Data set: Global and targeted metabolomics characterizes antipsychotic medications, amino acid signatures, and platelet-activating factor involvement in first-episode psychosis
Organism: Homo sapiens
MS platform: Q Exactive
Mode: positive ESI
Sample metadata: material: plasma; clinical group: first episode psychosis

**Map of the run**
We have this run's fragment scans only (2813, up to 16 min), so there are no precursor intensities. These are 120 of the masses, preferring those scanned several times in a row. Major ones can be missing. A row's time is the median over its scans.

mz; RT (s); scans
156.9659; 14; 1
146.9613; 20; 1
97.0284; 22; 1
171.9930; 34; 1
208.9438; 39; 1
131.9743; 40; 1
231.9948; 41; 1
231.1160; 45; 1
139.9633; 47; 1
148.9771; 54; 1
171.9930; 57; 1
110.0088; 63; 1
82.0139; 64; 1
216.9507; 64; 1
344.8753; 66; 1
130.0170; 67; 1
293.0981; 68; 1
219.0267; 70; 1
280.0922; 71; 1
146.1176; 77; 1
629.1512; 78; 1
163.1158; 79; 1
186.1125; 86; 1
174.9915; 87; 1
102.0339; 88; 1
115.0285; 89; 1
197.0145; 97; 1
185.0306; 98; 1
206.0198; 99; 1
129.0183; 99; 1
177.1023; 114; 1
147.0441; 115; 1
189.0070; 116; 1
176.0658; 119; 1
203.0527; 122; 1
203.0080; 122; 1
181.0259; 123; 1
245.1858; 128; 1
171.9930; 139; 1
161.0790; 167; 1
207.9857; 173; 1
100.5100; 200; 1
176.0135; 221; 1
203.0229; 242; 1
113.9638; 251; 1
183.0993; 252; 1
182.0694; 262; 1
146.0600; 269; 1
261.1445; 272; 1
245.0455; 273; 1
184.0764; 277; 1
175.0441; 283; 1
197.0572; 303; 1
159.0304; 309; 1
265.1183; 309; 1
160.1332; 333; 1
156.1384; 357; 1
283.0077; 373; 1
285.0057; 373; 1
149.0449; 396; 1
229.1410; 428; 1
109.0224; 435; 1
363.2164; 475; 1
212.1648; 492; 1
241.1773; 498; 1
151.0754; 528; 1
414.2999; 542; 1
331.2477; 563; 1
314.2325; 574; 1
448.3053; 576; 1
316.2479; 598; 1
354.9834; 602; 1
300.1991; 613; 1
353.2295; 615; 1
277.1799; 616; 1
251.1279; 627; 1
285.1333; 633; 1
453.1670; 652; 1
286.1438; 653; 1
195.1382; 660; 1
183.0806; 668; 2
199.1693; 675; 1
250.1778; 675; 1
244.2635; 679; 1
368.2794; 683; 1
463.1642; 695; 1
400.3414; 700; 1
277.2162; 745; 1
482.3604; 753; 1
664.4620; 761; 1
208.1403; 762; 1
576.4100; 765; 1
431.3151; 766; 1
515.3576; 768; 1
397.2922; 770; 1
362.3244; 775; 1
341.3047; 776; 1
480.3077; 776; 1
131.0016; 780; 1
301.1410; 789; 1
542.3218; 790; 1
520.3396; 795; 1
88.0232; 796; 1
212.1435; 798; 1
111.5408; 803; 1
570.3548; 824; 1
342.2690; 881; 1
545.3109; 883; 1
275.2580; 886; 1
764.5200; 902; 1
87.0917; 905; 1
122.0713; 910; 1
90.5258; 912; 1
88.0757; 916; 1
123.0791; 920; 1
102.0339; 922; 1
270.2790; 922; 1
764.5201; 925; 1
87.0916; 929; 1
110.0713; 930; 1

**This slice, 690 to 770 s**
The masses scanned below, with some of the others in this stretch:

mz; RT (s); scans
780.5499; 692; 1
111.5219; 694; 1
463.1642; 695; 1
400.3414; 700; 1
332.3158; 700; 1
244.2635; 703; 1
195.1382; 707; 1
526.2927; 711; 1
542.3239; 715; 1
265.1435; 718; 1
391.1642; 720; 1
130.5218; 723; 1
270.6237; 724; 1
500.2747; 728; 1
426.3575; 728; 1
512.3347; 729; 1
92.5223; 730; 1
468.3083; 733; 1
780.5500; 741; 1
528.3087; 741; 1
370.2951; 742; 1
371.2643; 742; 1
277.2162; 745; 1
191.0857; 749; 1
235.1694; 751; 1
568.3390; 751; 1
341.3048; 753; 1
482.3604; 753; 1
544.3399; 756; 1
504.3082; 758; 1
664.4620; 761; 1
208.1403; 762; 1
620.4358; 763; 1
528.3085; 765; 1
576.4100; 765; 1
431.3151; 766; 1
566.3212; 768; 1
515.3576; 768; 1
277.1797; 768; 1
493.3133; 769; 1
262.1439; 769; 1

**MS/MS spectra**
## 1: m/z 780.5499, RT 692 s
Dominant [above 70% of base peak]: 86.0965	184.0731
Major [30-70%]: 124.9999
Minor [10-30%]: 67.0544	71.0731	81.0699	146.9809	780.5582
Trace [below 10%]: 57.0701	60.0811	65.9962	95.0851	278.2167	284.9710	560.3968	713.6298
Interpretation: Ion formula C42H80NNaO8P+; adduct and structure open. Another ion of the same compound would help confirm this. Confidence 0.97.
Fragment ions: 57.0701 C4H9+; 60.0811 C3H10N+; 67.0544 C5H7+; 81.0699 C6H9+; 86.0965 C5H12N+; 95.0851 C7H11+; 146.9809 C2H5NaO4P+; 780.5582 precursor

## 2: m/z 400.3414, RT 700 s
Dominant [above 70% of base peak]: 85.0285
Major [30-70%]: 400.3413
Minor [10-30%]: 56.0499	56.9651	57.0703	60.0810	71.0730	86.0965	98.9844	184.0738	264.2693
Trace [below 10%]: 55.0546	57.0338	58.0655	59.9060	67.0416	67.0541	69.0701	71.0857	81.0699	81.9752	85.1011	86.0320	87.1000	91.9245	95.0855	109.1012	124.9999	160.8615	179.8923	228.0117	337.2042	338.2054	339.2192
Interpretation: Ion formula C23H46NO4+; adduct and structure open. Confidence 0.97. Class: Fatty Acyls.
Fragment ions: 55.0546 C4H7+; 56.0499 C3H6N+; 57.0338 C3H5O+; 57.0703 C4H9+; 58.0655 C3H8N+; 60.0810 C3H10N+; 71.0857 C5H11+; 85.0285 C4H5O2+; 86.0965 C5H12N+; 264.2693 C18H34N+; 400.3413 precursor

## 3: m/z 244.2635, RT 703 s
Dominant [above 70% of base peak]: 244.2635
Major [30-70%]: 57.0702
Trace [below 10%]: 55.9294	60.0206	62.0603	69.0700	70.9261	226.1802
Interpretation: C15H34NO+; most likely C15H33NO as [M+H]+. No structure assigned. Confidence 0.95.
Fragment ions: 57.0702 C4H9+; 62.0603 C2H8NO+; 69.0700 C5H9+; 244.2635 precursor
Chance of each structure for C15H33NO [M+H]+: laurixamine, CCCCCCCCCCCCOCCCN (0.17); 2-tridecoxyethanamine, CCCCCCCCCCCCCOCCN (0.05); none of these (0.78)

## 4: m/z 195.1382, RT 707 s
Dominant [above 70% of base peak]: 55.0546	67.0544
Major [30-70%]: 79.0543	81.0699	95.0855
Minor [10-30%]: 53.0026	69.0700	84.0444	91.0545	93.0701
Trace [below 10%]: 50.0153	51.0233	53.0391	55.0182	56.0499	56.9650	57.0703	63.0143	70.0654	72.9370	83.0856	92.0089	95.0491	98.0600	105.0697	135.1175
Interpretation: Ion formula C12H19O2+; adduct and structure open. Confidence 1.00.
Fragment ions: 51.0233 C4H3+; 53.0026 C3HO+; 53.0391 C4H5+; 55.0182 C3H3O+; 55.0546 C4H7+; 57.0703 C4H9+; 67.0544 C5H7+; 69.0700 C5H9+; 79.0543 C6H7+; 81.0699 C6H9+; 83.0856 C6H11+; 91.0545 C7H7+; 93.0701 C7H9+; 95.0491 C6H7O+; 95.0855 C7H11+; 105.0697 C8H9+ (loss of C4H10O2); 135.1175 C10H15+ (loss of C2H4O2)

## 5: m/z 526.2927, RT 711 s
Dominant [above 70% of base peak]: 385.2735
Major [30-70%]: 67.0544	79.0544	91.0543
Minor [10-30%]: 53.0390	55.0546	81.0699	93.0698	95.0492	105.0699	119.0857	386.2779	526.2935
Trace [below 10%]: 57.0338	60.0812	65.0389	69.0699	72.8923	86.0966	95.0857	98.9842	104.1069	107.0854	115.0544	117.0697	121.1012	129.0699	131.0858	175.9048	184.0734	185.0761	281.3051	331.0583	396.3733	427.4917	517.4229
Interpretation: Ion formula C27H45NO7P+; adduct and structure open. Confidence 0.97.
Fragment ions: 53.0390 C4H5+; 55.0546 C4H7+; 57.0338 C3H5O+; 60.0812 C3H10N+; 65.0389 C5H5+; 67.0544 C5H7+; 69.0699 C5H9+; 79.0544 C6H7+; 81.0699 C6H9+; 86.0966 C5H12N+; 91.0543 C7H7+; 93.0698 C7H9+; 95.0492 C6H7O+; 95.0857 C7H11+; 98.9842 H4O4P+; 104.1069 C5H14NO+; 105.0699 C8H9+; 107.0854 C8H11+; 115.0544 C9H7+; 117.0697 C9H9+; 119.0857 C9H11+; 121.1012 C9H13+; 129.0699 C10H9+; 131.0858 C10H11+; 184.0734 C5H15NO4P+; 385.2735 C25H37O3+; 526.2935 precursor

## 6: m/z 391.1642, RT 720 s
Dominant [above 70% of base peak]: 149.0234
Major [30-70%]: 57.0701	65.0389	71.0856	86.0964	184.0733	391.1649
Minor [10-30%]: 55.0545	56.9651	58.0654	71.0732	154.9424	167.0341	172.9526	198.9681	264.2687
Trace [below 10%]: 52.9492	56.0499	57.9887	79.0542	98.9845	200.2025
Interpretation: Fragments with one fitting formula: 86.0964 C5H12N+, 79.0542 C6H7+, 71.0856 C5H11+, 65.0389 C5H5+, 58.0654 C3H8N+, 57.0701 C4H9+, 56.0499 C3H6N+, 55.0545 C4H7+. Ranked ion formulas (unconfirmed): C23H23N2O4+, score 0.13. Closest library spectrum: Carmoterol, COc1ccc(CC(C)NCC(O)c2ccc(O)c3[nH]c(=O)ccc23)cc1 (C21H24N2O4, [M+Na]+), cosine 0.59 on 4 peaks; too weak to name it.

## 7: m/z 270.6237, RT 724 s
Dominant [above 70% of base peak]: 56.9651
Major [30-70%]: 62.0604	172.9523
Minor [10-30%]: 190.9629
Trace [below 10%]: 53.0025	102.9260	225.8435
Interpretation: Likely inorganic or metal-containing ion. Confidence 0.80.

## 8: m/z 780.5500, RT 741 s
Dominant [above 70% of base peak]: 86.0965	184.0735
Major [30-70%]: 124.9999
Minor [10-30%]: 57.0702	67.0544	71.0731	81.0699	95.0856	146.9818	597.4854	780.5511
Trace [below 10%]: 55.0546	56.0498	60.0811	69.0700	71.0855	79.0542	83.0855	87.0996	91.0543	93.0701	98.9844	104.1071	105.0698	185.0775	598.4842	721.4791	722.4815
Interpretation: Ion formula C42H80NNaO8P+; adduct and structure open. Another ion of the same compound would help confirm this. Confidence 0.94.
Fragment ions: 55.0546 C4H7+; 56.0498 C3H6N+; 57.0702 C4H9+; 60.0811 C3H10N+; 67.0544 C5H7+; 69.0700 C5H9+; 71.0855 C5H11+; 79.0542 C6H7+; 81.0699 C6H9+; 86.0965 C5H12N+; 91.0543 C7H7+; 95.0856 C7H11+; 146.9818 C2H5NaO4P+; 721.4791 C39H71NaO8P+ (loss of C3H9N); 780.5511 precursor

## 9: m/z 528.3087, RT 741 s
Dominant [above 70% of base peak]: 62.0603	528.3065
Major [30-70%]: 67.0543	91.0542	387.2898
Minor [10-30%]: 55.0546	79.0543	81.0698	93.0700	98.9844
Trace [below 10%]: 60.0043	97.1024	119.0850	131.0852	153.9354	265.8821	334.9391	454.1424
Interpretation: lysophosphatidylethanolamine; LPE 22:5; C27H46NO7P; [M+H]+.
Fragment ions: 55.0546 C4H7+; 62.0603 C2H8NO+; 67.0543 C5H7+; 79.0543 C6H7+; 81.0698 C6H9+; 91.0542 C7H7+; 93.0700 C7H9+; 98.9844 H4O4P+; 119.0850 C9H11+; 131.0852 C10H11+; 387.2898 C25H39O3+; 528.3065 precursor

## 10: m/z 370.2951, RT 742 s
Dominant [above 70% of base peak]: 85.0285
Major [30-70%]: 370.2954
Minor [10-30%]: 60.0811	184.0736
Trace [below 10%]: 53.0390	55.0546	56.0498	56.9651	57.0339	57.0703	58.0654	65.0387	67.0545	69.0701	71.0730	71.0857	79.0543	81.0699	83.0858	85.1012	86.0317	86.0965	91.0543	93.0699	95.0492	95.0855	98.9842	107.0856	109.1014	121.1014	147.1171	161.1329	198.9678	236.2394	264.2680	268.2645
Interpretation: Ion formula C21H40NO4+; adduct and structure open. Confidence 1.00.
Fragment ions: 55.0546 C4H7+; 57.0339 C3H5O+; 57.0703 C4H9+; 58.0654 C3H8N+; 60.0811 C3H10N+; 67.0545 C5H7+; 69.0701 C5H9+; 71.0857 C5H11+; 79.0543 C6H7+; 81.0699 C6H9+; 83.0858 C6H11+; 85.0285 C4H5O2+; 86.0965 C5H12N+; 91.0543 C7H7+; 109.1014 C8H13+; 370.2954 precursor

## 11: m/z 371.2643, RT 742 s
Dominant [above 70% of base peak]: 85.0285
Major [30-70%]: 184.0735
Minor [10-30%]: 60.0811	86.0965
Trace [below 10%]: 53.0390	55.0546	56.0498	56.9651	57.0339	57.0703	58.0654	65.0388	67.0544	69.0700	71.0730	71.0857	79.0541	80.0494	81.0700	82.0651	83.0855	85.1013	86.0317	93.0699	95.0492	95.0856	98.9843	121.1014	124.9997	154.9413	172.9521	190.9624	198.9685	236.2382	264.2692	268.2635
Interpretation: Fragments with one fitting formula: 86.0965 C5H12N+, 85.0285 C4H5O2+, 79.0541 C6H7+, 69.0700 C5H9+, 67.0544 C5H7+, 60.0811 C3H10N+, 58.0654 C3H8N+, 57.0703 C4H9+, 55.0546 C4H7+.

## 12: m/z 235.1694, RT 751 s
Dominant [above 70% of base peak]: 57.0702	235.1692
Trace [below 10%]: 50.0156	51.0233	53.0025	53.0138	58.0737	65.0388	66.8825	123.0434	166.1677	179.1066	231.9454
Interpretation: Ion formula C15H23O2+; adduct and structure open. Confidence 1.00.
Fragment ions: 51.0233 C4H3+; 53.0025 C3HO+; 57.0702 C4H9+; 179.1066 C11H15O2+ (loss of C4H8); 235.1692 precursor

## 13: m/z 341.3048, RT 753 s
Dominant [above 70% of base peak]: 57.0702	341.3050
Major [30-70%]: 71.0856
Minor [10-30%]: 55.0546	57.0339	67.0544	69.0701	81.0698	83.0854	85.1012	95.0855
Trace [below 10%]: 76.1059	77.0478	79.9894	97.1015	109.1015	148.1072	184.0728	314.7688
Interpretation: Ion formula C21H41O3+; adduct and structure open. Confidence 1.00.
Fragment ions: 55.0546 C4H7+; 57.0339 C3H5O+; 57.0702 C4H9+; 67.0544 C5H7+; 69.0701 C5H9+; 71.0856 C5H11+; 81.0698 C6H9+; 83.0854 C6H11+; 85.1012 C6H13+; 95.0855 C7H11+; 97.1015 C7H13+; 341.3050 precursor

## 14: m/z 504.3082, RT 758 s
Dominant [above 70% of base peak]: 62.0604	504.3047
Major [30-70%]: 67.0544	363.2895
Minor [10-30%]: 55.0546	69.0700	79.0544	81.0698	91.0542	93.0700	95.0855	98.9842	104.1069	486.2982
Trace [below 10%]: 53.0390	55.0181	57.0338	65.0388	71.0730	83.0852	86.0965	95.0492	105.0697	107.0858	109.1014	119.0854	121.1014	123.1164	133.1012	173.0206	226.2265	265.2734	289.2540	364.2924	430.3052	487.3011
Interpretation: LPE 20:3, C25H46NO7P, [M+H]+; lysophosphatidylethanolamine by its class-specific fragments. Double-bond position and branching are not determined.
Fragment ions: 53.0390 C4H5+; 55.0181 C3H3O+; 55.0546 C4H7+; 57.0338 C3H5O+; 62.0604 C2H8NO+; 65.0388 C5H5+; 67.0544 C5H7+; 69.0700 C5H9+; 79.0544 C6H7+; 81.0698 C6H9+; 91.0542 C7H7+; 93.0700 C7H9+; 95.0492 C6H7O+; 95.0855 C7H11+; 98.9842 H4O4P+; 105.0697 C8H9+; 107.0858 C8H11+; 109.1014 C8H13+; 121.1014 C9H13+; 123.1164 C9H15+; 133.1012 C10H13+; 173.0206 C3H10O6P+; 363.2895 C23H39O3+; 486.2982 C25H45NO6P+ (loss of H2O); 504.3047 precursor

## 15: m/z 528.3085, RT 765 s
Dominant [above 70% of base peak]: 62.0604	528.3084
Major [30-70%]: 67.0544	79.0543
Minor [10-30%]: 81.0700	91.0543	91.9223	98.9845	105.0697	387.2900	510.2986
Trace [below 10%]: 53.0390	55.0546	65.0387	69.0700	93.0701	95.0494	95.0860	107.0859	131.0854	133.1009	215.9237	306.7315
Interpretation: Tentatively the lipid LPE 22:5 (C27H46NO7P, [M+H]+). Confidence 0.59.
Fragment ions: 53.0390 C4H5+; 55.0546 C4H7+; 62.0604 C2H8NO+; 65.0387 C5H5+; 67.0544 C5H7+; 69.0700 C5H9+; 79.0543 C6H7+; 81.0700 C6H9+; 91.0543 C7H7+; 93.0701 C7H9+; 95.0494 C6H7O+; 95.0860 C7H11+; 98.9845 H4O4P+; 105.0697 C8H9+; 107.0859 C8H11+; 131.0854 C10H11+; 133.1009 C10H13+; 387.2900 C25H39O3+; 510.2986 C27H45NO6P+ (loss of H2O); 528.3084 precursor

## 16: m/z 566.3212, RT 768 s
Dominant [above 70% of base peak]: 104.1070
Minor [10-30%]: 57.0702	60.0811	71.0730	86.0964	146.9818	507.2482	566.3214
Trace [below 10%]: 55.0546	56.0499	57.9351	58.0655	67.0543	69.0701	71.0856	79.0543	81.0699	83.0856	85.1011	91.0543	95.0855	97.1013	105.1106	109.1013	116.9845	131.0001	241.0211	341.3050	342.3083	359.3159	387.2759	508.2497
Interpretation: Tentative composition C28H50NNaO7P+. Another ion of the same compound would help confirm this. Confidence 0.67.
Fragment ions: 55.0546 C4H7+; 57.0702 C4H9+; 60.0811 C3H10N+; 67.0543 C5H7+; 71.0856 C5H11+; 79.0543 C6H7+; 81.0699 C6H9+; 86.0964 C5H12N+; 91.0543 C7H7+; 95.0855 C7H11+; 104.1070 C5H14NO+; 146.9818 C2H5NaO4P+; 341.3050 C21H41O3+; 507.2482 C25H41NaO7P+ (loss of C3H9N); 566.3214 precursor

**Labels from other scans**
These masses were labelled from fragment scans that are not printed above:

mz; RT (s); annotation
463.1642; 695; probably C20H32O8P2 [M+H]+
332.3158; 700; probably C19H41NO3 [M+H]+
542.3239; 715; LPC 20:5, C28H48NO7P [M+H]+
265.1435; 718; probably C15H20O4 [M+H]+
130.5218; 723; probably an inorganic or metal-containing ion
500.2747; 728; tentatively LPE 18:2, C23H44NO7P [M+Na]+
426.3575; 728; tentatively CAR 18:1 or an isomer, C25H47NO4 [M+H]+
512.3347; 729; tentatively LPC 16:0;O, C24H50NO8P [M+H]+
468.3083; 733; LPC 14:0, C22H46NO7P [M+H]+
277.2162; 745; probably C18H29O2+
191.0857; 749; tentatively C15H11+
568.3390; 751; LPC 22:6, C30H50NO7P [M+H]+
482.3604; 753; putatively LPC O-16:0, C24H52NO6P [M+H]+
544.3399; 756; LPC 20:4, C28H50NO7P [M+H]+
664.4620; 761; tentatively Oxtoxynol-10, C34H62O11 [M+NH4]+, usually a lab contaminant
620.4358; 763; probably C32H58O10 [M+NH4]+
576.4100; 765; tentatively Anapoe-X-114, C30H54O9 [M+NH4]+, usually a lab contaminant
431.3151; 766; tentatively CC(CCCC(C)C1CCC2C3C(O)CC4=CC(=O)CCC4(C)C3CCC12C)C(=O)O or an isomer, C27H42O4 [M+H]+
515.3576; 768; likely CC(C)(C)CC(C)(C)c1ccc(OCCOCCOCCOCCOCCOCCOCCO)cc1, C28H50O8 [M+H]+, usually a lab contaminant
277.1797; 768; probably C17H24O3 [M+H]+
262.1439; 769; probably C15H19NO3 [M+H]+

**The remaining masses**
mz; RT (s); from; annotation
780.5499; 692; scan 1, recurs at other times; probably C42H80NNaO8P+ (perhaps background, or a peak's tail)
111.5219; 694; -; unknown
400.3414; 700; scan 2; C23H46NO4+
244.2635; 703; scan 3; probably C15H33NO [M+H]+
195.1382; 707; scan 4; C12H19O2+
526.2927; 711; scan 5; C27H45NO7P+
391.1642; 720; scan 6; unknown
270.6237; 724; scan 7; probably an inorganic or metal-containing ion
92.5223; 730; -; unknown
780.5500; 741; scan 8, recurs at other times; probably C42H80NNaO8P+ (perhaps background, or a peak's tail)
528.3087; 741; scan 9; LPE 22:5, C27H46NO7P [M+H]+
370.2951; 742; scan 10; C21H40NO4+
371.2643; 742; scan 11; unknown
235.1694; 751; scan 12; C15H23O2+
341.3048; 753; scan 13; C21H41O3+
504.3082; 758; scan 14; LPE 20:3, C25H46NO7P [M+H]+
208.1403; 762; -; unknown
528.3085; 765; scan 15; tentatively LPE 22:5, C27H46NO7P [M+H]+
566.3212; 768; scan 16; tentatively C28H50NNaO7P+
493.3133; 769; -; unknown